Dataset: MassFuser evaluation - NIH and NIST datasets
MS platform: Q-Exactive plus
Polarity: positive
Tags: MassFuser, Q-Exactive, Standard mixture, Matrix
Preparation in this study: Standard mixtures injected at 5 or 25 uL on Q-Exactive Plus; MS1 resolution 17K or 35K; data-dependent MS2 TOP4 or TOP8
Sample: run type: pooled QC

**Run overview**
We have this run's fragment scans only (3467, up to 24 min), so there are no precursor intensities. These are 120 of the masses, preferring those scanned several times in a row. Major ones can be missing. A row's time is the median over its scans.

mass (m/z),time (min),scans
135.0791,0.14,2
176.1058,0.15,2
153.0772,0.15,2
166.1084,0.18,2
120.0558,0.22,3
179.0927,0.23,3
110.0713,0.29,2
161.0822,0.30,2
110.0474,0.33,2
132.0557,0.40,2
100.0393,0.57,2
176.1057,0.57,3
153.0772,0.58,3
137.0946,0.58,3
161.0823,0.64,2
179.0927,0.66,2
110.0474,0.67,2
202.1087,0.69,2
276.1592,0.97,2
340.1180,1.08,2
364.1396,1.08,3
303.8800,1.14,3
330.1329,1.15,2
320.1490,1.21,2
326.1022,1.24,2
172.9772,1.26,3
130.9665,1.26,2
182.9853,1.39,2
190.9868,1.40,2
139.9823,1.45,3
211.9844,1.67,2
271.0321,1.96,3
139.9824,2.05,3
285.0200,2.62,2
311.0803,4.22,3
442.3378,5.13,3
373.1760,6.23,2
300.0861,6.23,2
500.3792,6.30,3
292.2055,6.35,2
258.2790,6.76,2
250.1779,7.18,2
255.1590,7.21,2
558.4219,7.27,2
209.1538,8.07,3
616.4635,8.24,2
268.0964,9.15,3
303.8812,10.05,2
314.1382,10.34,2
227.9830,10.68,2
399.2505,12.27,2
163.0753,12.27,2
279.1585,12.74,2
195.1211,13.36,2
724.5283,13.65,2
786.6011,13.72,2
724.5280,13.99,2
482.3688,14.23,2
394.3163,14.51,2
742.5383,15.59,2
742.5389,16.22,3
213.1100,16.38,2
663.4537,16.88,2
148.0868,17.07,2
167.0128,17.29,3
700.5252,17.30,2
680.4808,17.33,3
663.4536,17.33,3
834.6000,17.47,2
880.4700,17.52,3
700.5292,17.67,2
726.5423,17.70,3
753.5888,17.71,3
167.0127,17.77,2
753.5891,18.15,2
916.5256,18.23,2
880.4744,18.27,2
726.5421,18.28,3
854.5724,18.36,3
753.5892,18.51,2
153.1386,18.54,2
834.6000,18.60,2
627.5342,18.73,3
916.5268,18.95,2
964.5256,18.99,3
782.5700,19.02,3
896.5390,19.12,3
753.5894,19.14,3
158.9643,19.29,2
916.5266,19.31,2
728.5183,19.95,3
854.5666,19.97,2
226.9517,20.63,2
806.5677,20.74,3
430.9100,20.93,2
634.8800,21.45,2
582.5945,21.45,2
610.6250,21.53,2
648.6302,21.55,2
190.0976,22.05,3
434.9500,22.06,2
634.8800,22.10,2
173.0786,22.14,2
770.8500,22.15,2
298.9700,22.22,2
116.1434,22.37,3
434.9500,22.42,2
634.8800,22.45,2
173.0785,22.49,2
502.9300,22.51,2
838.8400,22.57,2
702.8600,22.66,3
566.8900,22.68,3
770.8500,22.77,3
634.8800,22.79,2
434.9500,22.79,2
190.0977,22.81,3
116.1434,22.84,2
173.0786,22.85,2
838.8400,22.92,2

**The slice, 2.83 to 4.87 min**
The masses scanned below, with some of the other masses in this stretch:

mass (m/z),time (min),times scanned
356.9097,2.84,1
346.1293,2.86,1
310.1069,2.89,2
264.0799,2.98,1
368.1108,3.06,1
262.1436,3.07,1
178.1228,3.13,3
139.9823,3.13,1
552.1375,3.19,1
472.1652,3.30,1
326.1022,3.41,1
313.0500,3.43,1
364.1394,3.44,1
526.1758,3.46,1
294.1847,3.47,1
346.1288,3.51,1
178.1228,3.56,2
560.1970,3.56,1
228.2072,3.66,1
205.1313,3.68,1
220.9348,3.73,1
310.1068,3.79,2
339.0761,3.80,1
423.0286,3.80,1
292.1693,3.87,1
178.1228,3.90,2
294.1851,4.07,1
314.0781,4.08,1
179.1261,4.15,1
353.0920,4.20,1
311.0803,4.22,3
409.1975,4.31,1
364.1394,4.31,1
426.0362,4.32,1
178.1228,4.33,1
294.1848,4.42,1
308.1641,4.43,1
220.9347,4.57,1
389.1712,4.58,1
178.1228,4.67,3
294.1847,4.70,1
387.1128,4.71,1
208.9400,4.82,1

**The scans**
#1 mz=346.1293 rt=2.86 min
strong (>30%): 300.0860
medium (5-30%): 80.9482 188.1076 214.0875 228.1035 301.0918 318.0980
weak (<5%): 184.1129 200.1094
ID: Neutral losses: C2H4 to 318.0980, C5H8O4 to 214.0875. Tentative formulas, best first: C18H20NO6+ 0.86; C13H25NNaO6S+ 0.11. Top candidate: [M+H]+ of C18H19NO6. Assuming C18H20NO6+: assigned ions: 318.0980 C16H16NO6+, 300.0860 C16H14NO5+, 228.1035 C14H14NO2+, 214.0875 C13H12NO2+, 188.1076 C12H14NO+, 184.1129 C13H14N+. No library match.

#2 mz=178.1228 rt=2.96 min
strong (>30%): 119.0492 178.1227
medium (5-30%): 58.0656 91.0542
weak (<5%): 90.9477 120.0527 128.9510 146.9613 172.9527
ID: Composition C11H16NO+; not identified further. (p = 1.00). Class: Benzene and substituted derivatives.
Peak assignments: 58.0656 C3H8N+; 91.0542 C7H7+; 119.0492 C8H7O+; 178.1227 C11H16NO+ (precursor)
Candidates for C11H16NO [M]+, with the chance of each: (3-formylphenyl)methyl-trimethylazanium, C[N+](C)(C)Cc1cccc(C=O)c1 18%; (2-formylphenyl)methyl-trimethylazanium, C[N+](C)(C)Cc1ccccc1C=O 18%; trimethyl(phenacyl)azanium, C[N+](C)(C)CC(=O)c1ccccc1 16%; (4-formylphenyl)methyl-trimethylazanium, C[N+](C)(C)Cc1ccc(C=O)cc1 4%; not listed 44%

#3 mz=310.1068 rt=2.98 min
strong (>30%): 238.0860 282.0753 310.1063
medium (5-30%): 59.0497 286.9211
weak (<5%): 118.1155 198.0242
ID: Tentative composition C18H16NO4+. (p = 0.67).
Peak assignments: 59.0497 C3H7O+; 238.0860 C15H12NO2+; 282.0753 C16H12NO4+; 310.1063 C18H16NO4+ (precursor)
Candidates for C18H15NO4 [M+H]+, with the chance of each: ethyl 4-(1,3-dioxo-4H-isoquinolin-2-yl)benzoate, CCOC(=O)c1ccc(N2C(=O)Cc3ccccc3C2=O)cc1 22%; not listed 78%

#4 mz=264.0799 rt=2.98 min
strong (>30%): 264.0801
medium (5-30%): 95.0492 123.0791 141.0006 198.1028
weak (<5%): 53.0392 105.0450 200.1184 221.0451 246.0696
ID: Likely N-(4,6-dimethylpyrimidin-2-yl)benzenesulfonamide, Cc1cc(C)nc(NS(=O)(=O)c2ccccc2)n1 (C12H13N3O2S, [M+H]+). (p = 0.76). Class: Benzene and substituted derivatives.
Peak assignments: 53.0392 C4H5+; 95.0492 C6H7O+; 105.0450 C6H5N2+; 123.0791 C6H9N3+•; 141.0006 C6H5O2S+ (*S(=O)(=O)c1ccccc1); 198.1028 C12H12N3+; 200.1184 C12H14N3+; 246.0696 C12H12N3OS+; 264.0801 C12H14N3O2S+ (precursor)
Candidates for C12H13N3O2S [M+H]+, with the chance of each: N-(4,6-dimethylpyrimidin-2-yl)benzenesulfonamide, Cc1cc(C)nc(NS(=O)(=O)c2ccccc2)n1 76%; not listed 24%

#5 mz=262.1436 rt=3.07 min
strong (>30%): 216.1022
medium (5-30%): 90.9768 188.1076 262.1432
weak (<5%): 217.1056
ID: C15H20NO3+; most likely C15H19NO3 as [M+H]+. No structure assigned. (p = 0.93).
Peak assignments: 188.1076 C12H14NO+; 216.1022 C13H14NO2+; 262.1432 C15H20NO3+ (precursor)

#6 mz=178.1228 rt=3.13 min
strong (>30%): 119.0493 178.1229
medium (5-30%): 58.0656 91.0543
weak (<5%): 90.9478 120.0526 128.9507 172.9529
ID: Composition C11H16NO+; not identified further. (p = 1.00). Class: Benzene and substituted derivatives.
Peak assignments: 58.0656 C3H8N+; 91.0543 C7H7+; 119.0493 C8H7O+; 178.1229 C11H16NO+ (precursor)
Candidates for C11H16NO [M]+, with the chance of each: (3-formylphenyl)methyl-trimethylazanium, C[N+](C)(C)Cc1cccc(C=O)c1 18%; (2-formylphenyl)methyl-trimethylazanium, C[N+](C)(C)Cc1ccccc1C=O 18%; trimethyl(phenacyl)azanium, C[N+](C)(C)CC(=O)c1ccccc1 16%; (4-formylphenyl)methyl-trimethylazanium, C[N+](C)(C)Cc1ccc(C=O)cc1 4%; not listed 44%

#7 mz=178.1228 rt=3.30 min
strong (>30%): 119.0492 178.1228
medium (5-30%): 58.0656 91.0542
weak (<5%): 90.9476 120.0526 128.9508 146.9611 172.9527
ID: Composition C11H16NO+; not identified further. (p = 1.00).
Peak assignments: 58.0656 C3H8N+; 91.0542 C7H7+; 119.0492 C8H7O+; 178.1228 C11H16NO+ (precursor)
Candidates for C11H16NO [M]+, with the chance of each: (3-formylphenyl)methyl-trimethylazanium, C[N+](C)(C)Cc1cccc(C=O)c1 18%; (2-formylphenyl)methyl-trimethylazanium, C[N+](C)(C)Cc1ccccc1C=O 18%; trimethyl(phenacyl)azanium, C[N+](C)(C)CC(=O)c1ccccc1 16%; (4-formylphenyl)methyl-trimethylazanium, C[N+](C)(C)Cc1ccc(C=O)cc1 4%; not listed 44%

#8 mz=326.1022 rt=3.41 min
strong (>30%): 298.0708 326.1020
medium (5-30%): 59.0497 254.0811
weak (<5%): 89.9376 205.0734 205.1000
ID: C18H16NO5+; most likely C18H15NO5 as [M+H]+. No structure assigned. (p = 0.76).
Peak assignments: 59.0497 C3H7O+; 205.1000 C16H13+; 254.0811 C15H12NO3+; 298.0708 C16H12NO5+; 326.1020 C18H16NO5+ (precursor)

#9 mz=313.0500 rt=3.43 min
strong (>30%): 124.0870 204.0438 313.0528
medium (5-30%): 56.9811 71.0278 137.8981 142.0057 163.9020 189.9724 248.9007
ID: [M+H]+ of C12H13ClN4O2S; best candidate, uncertain: Cc1cc(C)nc(NS(=O)(=O)c2ccc(N)c(Cl)c2)n1. (p = 0.53).
Peak assignments: 124.0870 C6H10N3+; 142.0057 C6H5ClNO+; 189.9724 C6H5ClNO2S+; 204.0438 C11H9ClN2+•; 313.0528 C12H14ClN4O2S+ (precursor)
Candidates for C12H13ClN4O2S [M+H]+, with the chance of each: Cc1cc(C)nc(NS(=O)(=O)c2ccc(N)c(Cl)c2)n1 53%; Cc1cc(C)nc(NS(=O)(=O)c2ccc(N)cc2Cl)n1 16%; Cc1cc(C)nc(NS(=O)(=O)c2ccc(NCl)cc2)n1 4%; not listed 27%

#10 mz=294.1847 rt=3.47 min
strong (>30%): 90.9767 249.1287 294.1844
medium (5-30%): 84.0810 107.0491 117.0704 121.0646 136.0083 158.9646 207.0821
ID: C20H24NO+; most likely C20H23NO as [M+H]+. No structure assigned. (p = 0.86). Class: Dibenzocycloheptenes.
Peak assignments: 84.0810 C5H10N+; 107.0491 C7H7O+; 117.0704 C9H9+; 121.0646 C8H9O+; 249.1287 C18H17O+; 294.1844 C20H24NO+ (precursor)
Candidates for C20H23NO [M+H]+, with the chance of each: CN(C)CCC=C1c2ccccc2CCc2cc(O)ccc21 22%; CN(C)CCC=C1c2ccccc2CCc2ccc(O)cc21 10%; CN(C)CCC=C1c2ccccc2CCc2c(O)cccc21 (in silico) 3%; not listed 65%

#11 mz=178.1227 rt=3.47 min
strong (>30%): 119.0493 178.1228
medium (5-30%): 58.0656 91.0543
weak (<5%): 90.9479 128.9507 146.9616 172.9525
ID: Composition C11H16NO+; not identified further. (p = 1.00). Class: Benzene and substituted derivatives.
Peak assignments: 58.0656 C3H8N+; 91.0543 C7H7+; 119.0493 C8H7O+; 178.1228 C11H16NO+ (precursor)
Candidates for C11H16NO [M]+, with the chance of each: (3-formylphenyl)methyl-trimethylazanium, C[N+](C)(C)Cc1cccc(C=O)c1 18%; (2-formylphenyl)methyl-trimethylazanium, C[N+](C)(C)Cc1ccccc1C=O 18%; trimethyl(phenacyl)azanium, C[N+](C)(C)CC(=O)c1ccccc1 16%; (4-formylphenyl)methyl-trimethylazanium, C[N+](C)(C)Cc1ccc(C=O)cc1 4%; not listed 44%

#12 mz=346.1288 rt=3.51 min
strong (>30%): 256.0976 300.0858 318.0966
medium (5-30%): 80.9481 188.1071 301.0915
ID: Neutral losses: C2H4 to 318.0966, C2H6O to 300.0858. Tentative formulas, best first: C18H20NO6+ 0.85. Top candidate: [M+H]+ of C18H19NO6. Assuming C18H20NO6+: fragment formulas: 318.0966 C16H16NO6+, 300.0858 C16H14NO5+, 256.0976 C15H14NO3+, 188.1071 C12H14NO+. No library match.

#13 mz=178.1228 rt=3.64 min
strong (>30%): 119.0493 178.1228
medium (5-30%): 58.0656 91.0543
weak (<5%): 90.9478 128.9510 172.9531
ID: Composition C11H16NO+; not identified further. (p = 1.00). Class: Benzene and substituted derivatives.
Peak assignments: 58.0656 C3H8N+; 91.0543 C7H7+; 119.0493 C8H7O+; 178.1228 C11H16NO+ (precursor)
Candidates for C11H16NO [M]+, with the chance of each: (3-formylphenyl)methyl-trimethylazanium, C[N+](C)(C)Cc1cccc(C=O)c1 18%; (2-formylphenyl)methyl-trimethylazanium, C[N+](C)(C)Cc1ccccc1C=O 18%; trimethyl(phenacyl)azanium, C[N+](C)(C)CC(=O)c1ccccc1 16%; (4-formylphenyl)methyl-trimethylazanium, C[N+](C)(C)Cc1ccc(C=O)cc1 4%; not listed 44%

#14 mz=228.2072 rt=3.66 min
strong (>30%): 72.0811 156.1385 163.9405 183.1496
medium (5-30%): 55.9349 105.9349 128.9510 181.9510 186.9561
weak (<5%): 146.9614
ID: Tentative composition C12H26N3O+. This spectrum alone may not be enough to confirm it. (p = 0.71).
Peak assignments: 72.0811 C4H10N+; 156.1385 C9H18NO+; 183.1496 C10H19N2O+

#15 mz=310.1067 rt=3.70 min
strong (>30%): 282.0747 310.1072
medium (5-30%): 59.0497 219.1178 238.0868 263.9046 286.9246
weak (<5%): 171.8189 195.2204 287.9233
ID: Neutral losses: C2H4 to 282.0747. No formula scored well. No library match.

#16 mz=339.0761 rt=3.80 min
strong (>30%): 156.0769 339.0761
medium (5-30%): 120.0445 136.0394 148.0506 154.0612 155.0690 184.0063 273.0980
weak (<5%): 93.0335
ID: C13H15N4O5S+; most likely C13H14N4O5S as [M+H]+. No structure assigned. (p = 1.00). Class: Benzene and substituted derivatives.
Peak assignments: 93.0335 C6H5O+; 120.0445 C7H6NO+; 136.0394 C7H6NO2+; 148.0506 C7H6N3O+; 154.0612 C6H8N3O2+; 155.0690 C6H9N3O2+•; 156.0769 C6H10N3O2+; 184.0063 C7H6NO3S+; 273.0980 C13H13N4O3+; 339.0761 C13H15N4O5S+ (precursor)
Candidates for C13H14N4O5S [M+H]+, with the chance of each: COc1cc(NS(=O)(=O)c2ccc(NC=O)cc2)nc(OC)n1 49%; COc1cc(OC)nc(NS(=O)(=O)c2ccc(NC=O)cc2)n1 (in silico) 6%; not listed 45%

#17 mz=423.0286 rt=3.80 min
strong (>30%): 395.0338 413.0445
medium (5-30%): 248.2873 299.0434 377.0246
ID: Neutral losses: CO to 395.0338, CH2O2 to 377.0246. No formula scored well. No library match.

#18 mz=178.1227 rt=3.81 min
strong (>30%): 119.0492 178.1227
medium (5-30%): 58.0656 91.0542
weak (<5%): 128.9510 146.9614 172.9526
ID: Composition C11H16NO+; not identified further. (p = 1.00).
Peak assignments: 58.0656 C3H8N+; 91.0542 C7H7+; 119.0492 C8H7O+; 178.1227 C11H16NO+ (precursor)
Candidates for C11H16NO [M]+, with the chance of each: (3-formylphenyl)methyl-trimethylazanium, C[N+](C)(C)Cc1cccc(C=O)c1 18%; (2-formylphenyl)methyl-trimethylazanium, C[N+](C)(C)Cc1ccccc1C=O 18%; trimethyl(phenacyl)azanium, C[N+](C)(C)CC(=O)c1ccccc1 16%; (4-formylphenyl)methyl-trimethylazanium, C[N+](C)(C)Cc1ccc(C=O)cc1 4%; not listed 44%

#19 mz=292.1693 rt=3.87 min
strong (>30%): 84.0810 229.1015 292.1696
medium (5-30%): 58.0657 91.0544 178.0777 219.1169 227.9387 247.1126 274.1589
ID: C20H22NO+; most likely C20H21NO as [M+H]+. No structure assigned. (p = 0.91).
Peak assignments: 58.0657 C3H8N+; 84.0810 C5H10N+; 91.0544 C7H7+; 178.0777 C14H10+•; 219.1169 C17H15+; 229.1015 C18H13+; 247.1126 C18H15O+; 274.1589 C20H20N+; 292.1696 C20H22NO+ (precursor)
Candidates for C20H21NO [M+H]+, with the chance of each: CN(C)CCC=C1c2ccccc2C2OC2c2ccccc21 24%; CN(C)CCC=C1c2ccccc2CC(=O)c2ccccc21 (in silico) 14%; not listed 62%

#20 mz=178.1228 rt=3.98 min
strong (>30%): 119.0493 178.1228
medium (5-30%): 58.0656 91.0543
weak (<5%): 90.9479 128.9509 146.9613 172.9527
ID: Composition C11H16NO+; not identified further. (p = 1.00). Class: Benzene and substituted derivatives.
Peak assignments: 58.0656 C3H8N+; 91.0543 C7H7+; 119.0493 C8H7O+; 178.1228 C11H16NO+ (precursor)
Candidates for C11H16NO [M]+, with the chance of each: (3-formylphenyl)methyl-trimethylazanium, C[N+](C)(C)Cc1cccc(C=O)c1 18%; (2-formylphenyl)methyl-trimethylazanium, C[N+](C)(C)Cc1ccccc1C=O 18%; trimethyl(phenacyl)azanium, C[N+](C)(C)CC(=O)c1ccccc1 16%; (4-formylphenyl)methyl-trimethylazanium, C[N+](C)(C)Cc1ccc(C=O)cc1 4%; not listed 44%

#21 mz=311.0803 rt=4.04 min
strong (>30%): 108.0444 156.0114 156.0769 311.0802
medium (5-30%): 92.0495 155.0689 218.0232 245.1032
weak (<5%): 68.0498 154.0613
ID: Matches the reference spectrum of Sulfadimethoxine. Formula C12H14N4O4S, ion [M+H]+, structure COc1cc(NS(=O)(=O)c2ccc(N)cc2)nc(OC)n1. Ambiguous: Sulfadoxine (COc1ncnc(NS(=O)(=O)c2ccc(N)cc2)c1OC) fits too.
Peak assignments: 92.0495 C6H6N+; 108.0444 C6H6NO+; 154.0613 C6H8N3O2+; 156.0114 C6H6NO2S+; 156.0769 C6H10N3O2+; 218.0232 C6H8N3O4S+; 245.1032 C12H13N4O2+; 311.0802 C12H15N4O4S+ (precursor)

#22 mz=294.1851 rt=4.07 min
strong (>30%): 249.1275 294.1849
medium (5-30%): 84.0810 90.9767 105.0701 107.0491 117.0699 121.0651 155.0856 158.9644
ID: C20H24NO+; most likely C20H23NO as [M+H]+. No structure assigned. (p = 0.92). Class: Dibenzocycloheptenes.
Peak assignments: 84.0810 C5H10N+; 105.0701 C8H9+; 107.0491 C7H7O+; 117.0699 C9H9+; 121.0651 C8H9O+; 155.0856 C12H11+; 249.1275 C18H17O+; 294.1849 C20H24NO+ (precursor)
Candidates for C20H23NO [M+H]+, with the chance of each: CN(C)CCC=C1c2ccccc2CCc2cc(O)ccc21 22%; CN(C)CCC=C1c2ccccc2CCc2ccc(O)cc21 10%; CN(C)CCC=C1c2ccccc2CCc2c(O)cccc21 (in silico) 3%; not listed 65%

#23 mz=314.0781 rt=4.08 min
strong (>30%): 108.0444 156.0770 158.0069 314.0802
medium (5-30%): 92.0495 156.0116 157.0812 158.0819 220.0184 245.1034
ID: No formula scored well. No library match.

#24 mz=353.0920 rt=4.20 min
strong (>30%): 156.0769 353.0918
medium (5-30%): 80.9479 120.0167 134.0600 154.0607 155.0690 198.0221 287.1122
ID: C14H16N4O5S, [M+H]+: N4-Acetylsulfadimethoxine or an isomer (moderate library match). COc1cc(OC)nc(NS(=O)(=O)c2ccc(NC(C)=O)cc2)n1.
Peak assignments: 134.0600 C8H8NO+; 154.0607 C6H8N3O2+; 155.0690 C6H9N3O2+•; 156.0769 C6H10N3O2+; 198.0221 C8H8NO3S+; 287.1122 C14H15N4O3+; 353.0918 C14H17N4O5S+ (precursor)

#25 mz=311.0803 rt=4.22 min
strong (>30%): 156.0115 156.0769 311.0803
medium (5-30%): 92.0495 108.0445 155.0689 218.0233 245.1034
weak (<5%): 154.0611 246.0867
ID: [M+H]+ of Sulfadimethoxine (C12H14N4O4S); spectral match. COc1nc(NS(=O)(=O)c2ccc(N)cc2)cc(OC)n1.
Peak assignments: 92.0495 C6H6N+ (*c1ccc(N)cc1); 108.0445 C6H6NO+; 154.0611 C6H8N3O2+ (*Nc1cc(OC)nc(OC)n1); 155.0689 C6H9N3O2+•; 156.0115 C6H6NO2S+ (*S(=O)(=O)c1ccc(N)cc1); 156.0769 C6H10N3O2+ (*Nc1cc(OC)nc(OC)n1); 218.0233 C6H8N3O4S+ (*S(=O)(=O)Nc1cc(OC)nc(OC)n1); 245.1034 C12H13N4O2+; 311.0803 C12H15N4O4S+ (precursor)

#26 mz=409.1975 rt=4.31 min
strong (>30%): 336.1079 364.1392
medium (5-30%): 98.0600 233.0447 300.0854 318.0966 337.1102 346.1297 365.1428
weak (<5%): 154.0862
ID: Neutral losses: C2H7N to 364.1392. No formula scored well. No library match.

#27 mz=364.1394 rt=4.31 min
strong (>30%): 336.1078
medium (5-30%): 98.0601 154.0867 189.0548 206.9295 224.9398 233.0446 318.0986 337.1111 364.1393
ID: Tentative composition C18H22NO7+. (p = 0.62).
Peak assignments: 98.0601 C5H8NO+; 154.0867 C8H12NO2+; 189.0548 C11H9O3+; 233.0446 C12H9O5+; 318.0986 C16H16NO6+; 336.1078 C16H18NO7+; 364.1393 C18H22NO7+ (precursor)

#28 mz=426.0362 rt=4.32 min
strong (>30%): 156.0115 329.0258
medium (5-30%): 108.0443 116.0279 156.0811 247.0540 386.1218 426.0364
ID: C15H16N5O4S3+; most likely C15H15N5O4S3 as [M+H]+. No structure assigned. (p = 0.99). Class: Benzene and substituted derivatives.
Peak assignments: 108.0443 C6H6NO+; 116.0279 C3H6N3S+; 156.0115 C6H6NO2S+; 156.0811 C11H10N+; 247.0540 C12H11N2O2S+; 329.0258 C10H11N5O4S2+•; 426.0364 C15H16N5O4S3+ (precursor)
Candidates for C15H15N5O4S3 [M+H]+, with the chance of each: Cc1nnc(NS(=O)(=O)c2ccc(NS(=O)(=O)c3ccc(N)cc3)cc2)s1 (in silico) 22%; not listed 78%

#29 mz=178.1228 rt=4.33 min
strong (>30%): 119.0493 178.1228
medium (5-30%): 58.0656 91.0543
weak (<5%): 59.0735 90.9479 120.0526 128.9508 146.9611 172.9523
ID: Composition C11H16NO+; not identified further. (p = 1.00).
Peak assignments: 58.0656 C3H8N+; 91.0543 C7H7+; 119.0493 C8H7O+; 178.1228 C11H16NO+ (precursor)
Candidates for C11H16NO [M]+, with the chance of each: (3-formylphenyl)methyl-trimethylazanium, C[N+](C)(C)Cc1cccc(C=O)c1 34%; (2-formylphenyl)methyl-trimethylazanium, C[N+](C)(C)Cc1ccccc1C=O 27%; trimethyl(phenacyl)azanium, C[N+](C)(C)CC(=O)c1ccccc1 16%; (4-formylphenyl)methyl-trimethylazanium, C[N+](C)(C)Cc1ccc(C=O)cc1 4%; not listed 19%

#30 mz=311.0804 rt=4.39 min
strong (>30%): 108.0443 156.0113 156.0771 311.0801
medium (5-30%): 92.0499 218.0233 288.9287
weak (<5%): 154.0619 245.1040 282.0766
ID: Neutral formula C12H14N4O4S ([M+H]+); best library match Sulfadimethoxine, SMILES n1c(NS(=O)(=O)c2ccc(N)cc2)cc(OC)nc1OC. Alternative with the same formula: Sulfadoxine (COc1ncnc(NS(=O)(=O)c2ccc(N)cc2)c1OC). Compound class: Benzene and substituted derivatives.
Peak assignments: 92.0499 C6H6N+; 108.0443 C6H6NO+; 154.0619 C6H8N3O2+; 156.0113 C6H6NO2S+; 156.0771 C6H10N3O2+; 218.0233 C6H8N3O4S+; 245.1040 C12H13N4O2+; 311.0801 C12H15N4O4S+ (precursor)

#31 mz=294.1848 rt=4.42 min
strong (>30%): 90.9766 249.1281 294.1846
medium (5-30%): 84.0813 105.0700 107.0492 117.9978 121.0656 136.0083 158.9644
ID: C20H24NO+; most likely C20H23NO as [M+H]+. No structure assigned.

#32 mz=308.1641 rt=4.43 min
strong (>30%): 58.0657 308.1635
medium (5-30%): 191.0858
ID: Composition C20H22NO2+; not identified further. (p = 0.96).
Peak assignments: 58.0657 C3H8N+; 191.0858 C15H11+; 308.1635 C20H22NO2+ (precursor)

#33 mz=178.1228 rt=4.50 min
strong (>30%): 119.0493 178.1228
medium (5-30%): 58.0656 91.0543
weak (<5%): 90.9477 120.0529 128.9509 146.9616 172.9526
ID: Composition C11H16NO+; not identified further. (p = 1.00). Class: Benzene and substituted derivatives.
Peak assignments: 58.0656 C3H8N+; 91.0543 C7H7+; 119.0493 C8H7O+; 178.1228 C11H16NO+ (precursor)
Candidates for C11H16NO [M]+, with the chance of each: (3-formylphenyl)methyl-trimethylazanium, C[N+](C)(C)Cc1cccc(C=O)c1 34%; (2-formylphenyl)methyl-trimethylazanium, C[N+](C)(C)Cc1ccccc1C=O 27%; trimethyl(phenacyl)azanium, C[N+](C)(C)CC(=O)c1ccccc1 16%; (4-formylphenyl)methyl-trimethylazanium, C[N+](C)(C)Cc1ccc(C=O)cc1 4%; not listed 19%

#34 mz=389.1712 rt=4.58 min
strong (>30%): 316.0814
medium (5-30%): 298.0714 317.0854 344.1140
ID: Tentative composition C20H25N2O6+. (p = 0.55).
Peak assignments: 316.0814 C16H14NO6+; 344.1140 C18H18NO6+

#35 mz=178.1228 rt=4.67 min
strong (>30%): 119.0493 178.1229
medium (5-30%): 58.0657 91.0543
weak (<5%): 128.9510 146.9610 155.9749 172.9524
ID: Composition C11H16NO+; not identified further. (p = 1.00). Class: Benzene and substituted derivatives.
Peak assignments: 58.0657 C3H8N+; 91.0543 C7H7+; 119.0493 C8H7O+; 178.1229 C11H16NO+ (precursor)
Candidates for C11H16NO [M]+, with the chance of each: (3-formylphenyl)methyl-trimethylazanium, C[N+](C)(C)Cc1cccc(C=O)c1 34%; (2-formylphenyl)methyl-trimethylazanium, C[N+](C)(C)Cc1ccccc1C=O 27%; trimethyl(phenacyl)azanium, C[N+](C)(C)CC(=O)c1ccccc1 16%; (4-formylphenyl)methyl-trimethylazanium, C[N+](C)(C)Cc1ccc(C=O)cc1 4%; not listed 19%

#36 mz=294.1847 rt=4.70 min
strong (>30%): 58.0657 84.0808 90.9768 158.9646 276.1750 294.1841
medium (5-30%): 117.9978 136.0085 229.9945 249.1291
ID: C20H24NO+; most likely C20H23NO as [M+H]+. No structure assigned. (p = 0.96). Class: Dibenzocycloheptenes.
Peak assignments: 58.0657 C3H8N+; 84.0808 C5H10N+; 249.1291 C18H17O+; 276.1750 C20H22N+; 294.1841 C20H24NO+ (precursor)

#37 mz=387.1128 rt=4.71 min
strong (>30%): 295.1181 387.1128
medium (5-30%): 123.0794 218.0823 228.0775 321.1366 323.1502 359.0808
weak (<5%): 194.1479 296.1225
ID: Neutral losses: C2H4 to 359.0808. Tentative formulas, best first: C18H19N4O4S+ 0.44. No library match.

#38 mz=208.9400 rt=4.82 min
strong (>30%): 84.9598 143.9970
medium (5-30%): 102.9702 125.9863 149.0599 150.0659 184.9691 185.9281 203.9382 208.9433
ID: Reads as inorganic or metal-containing ion. (p = 0.80)

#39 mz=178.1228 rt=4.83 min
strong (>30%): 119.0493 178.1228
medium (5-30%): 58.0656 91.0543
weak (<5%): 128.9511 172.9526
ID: Composition C11H16NO+; not identified further. (p = 1.00). Class: Benzene and substituted derivatives.
Peak assignments: 58.0656 C3H8N+; 91.0543 C7H7+; 119.0493 C8H7O+; 178.1228 C11H16NO+ (precursor)
Candidates for C11H16NO [M]+, with the chance of each: (3-formylphenyl)methyl-trimethylazanium, C[N+](C)(C)Cc1cccc(C=O)c1 34%; (2-formylphenyl)methyl-trimethylazanium, C[N+](C)(C)Cc1ccccc1C=O 27%; trimethyl(phenacyl)azanium, C[N+](C)(C)CC(=O)c1ccccc1 16%; (4-formylphenyl)methyl-trimethylazanium, C[N+](C)(C)Cc1ccc(C=O)cc1 4%; not listed 19%

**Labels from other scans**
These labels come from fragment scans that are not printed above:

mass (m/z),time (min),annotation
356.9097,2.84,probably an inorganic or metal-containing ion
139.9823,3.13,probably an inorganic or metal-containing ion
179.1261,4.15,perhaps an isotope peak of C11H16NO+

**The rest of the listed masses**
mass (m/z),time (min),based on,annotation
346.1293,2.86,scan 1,unlabelled
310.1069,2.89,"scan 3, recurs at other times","tentatively C18H16NO4+ (perhaps background, or a peak's tail)"
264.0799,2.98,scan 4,"likely N-(4,6-dimethylpyrimidin-2-yl)benzenesulfonamide, C12H13N3O2S [M+H]+, often an added standard"
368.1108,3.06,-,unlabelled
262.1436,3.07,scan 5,probably C15H19NO3 [M+H]+
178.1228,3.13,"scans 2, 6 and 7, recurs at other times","C11H16NO+ (perhaps background, or a peak's tail)"
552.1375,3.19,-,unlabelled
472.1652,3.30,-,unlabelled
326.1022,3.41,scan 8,probably C18H15NO5 [M+H]+
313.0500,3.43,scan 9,"tentatively Cc1cc(C)nc(NS(=O)(=O)c2ccc(N)c(Cl)c2)n1, C12H13ClN4O2S [M+H]+, often an added standard"
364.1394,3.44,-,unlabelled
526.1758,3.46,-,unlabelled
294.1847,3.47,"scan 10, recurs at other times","probably C20H23NO [M+H]+ (perhaps background, or a peak's tail)"
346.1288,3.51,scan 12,unlabelled
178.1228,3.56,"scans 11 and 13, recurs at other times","C11H16NO+ (perhaps background, or a peak's tail)"
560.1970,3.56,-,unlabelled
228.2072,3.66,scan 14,tentatively C12H26N3O+
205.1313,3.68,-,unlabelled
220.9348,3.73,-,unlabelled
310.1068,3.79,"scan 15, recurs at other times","unlabelled (perhaps background, or a peak's tail)"
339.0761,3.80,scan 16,probably C13H14N4O5S [M+H]+
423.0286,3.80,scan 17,unlabelled
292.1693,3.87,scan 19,probably C20H21NO [M+H]+
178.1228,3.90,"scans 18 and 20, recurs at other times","C11H16NO+ (perhaps background, or a peak's tail)"
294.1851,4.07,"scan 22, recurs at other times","probably C20H23NO [M+H]+ (perhaps background, or a peak's tail)"
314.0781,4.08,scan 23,unlabelled
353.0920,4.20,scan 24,"tentatively N4-Acetylsulfadimethoxine or an isomer, C14H16N4O5S [M+H]+"
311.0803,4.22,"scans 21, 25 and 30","putatively Sulfadimethoxine or an isomer, C12H14N4O4S [M+H]+, often an added standard"
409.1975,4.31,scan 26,unlabelled
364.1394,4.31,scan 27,tentatively C18H22NO7+
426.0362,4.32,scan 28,probably C15H15N5O4S3 [M+H]+
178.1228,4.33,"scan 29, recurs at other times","C11H16NO+ (perhaps background, or a peak's tail)"
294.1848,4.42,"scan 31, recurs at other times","probably C20H23NO [M+H]+ (perhaps background, or a peak's tail)"
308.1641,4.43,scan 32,C20H22NO2+
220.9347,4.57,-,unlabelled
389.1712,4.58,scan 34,tentatively C20H25N2O6+
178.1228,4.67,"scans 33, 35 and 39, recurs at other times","C11H16NO+ (perhaps background, or a peak's tail)"
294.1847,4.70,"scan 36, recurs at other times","probably C20H23NO [M+H]+ (perhaps background, or a peak's tail)"
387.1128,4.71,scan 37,unlabelled
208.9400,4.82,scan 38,probably an inorganic or metal-containing ion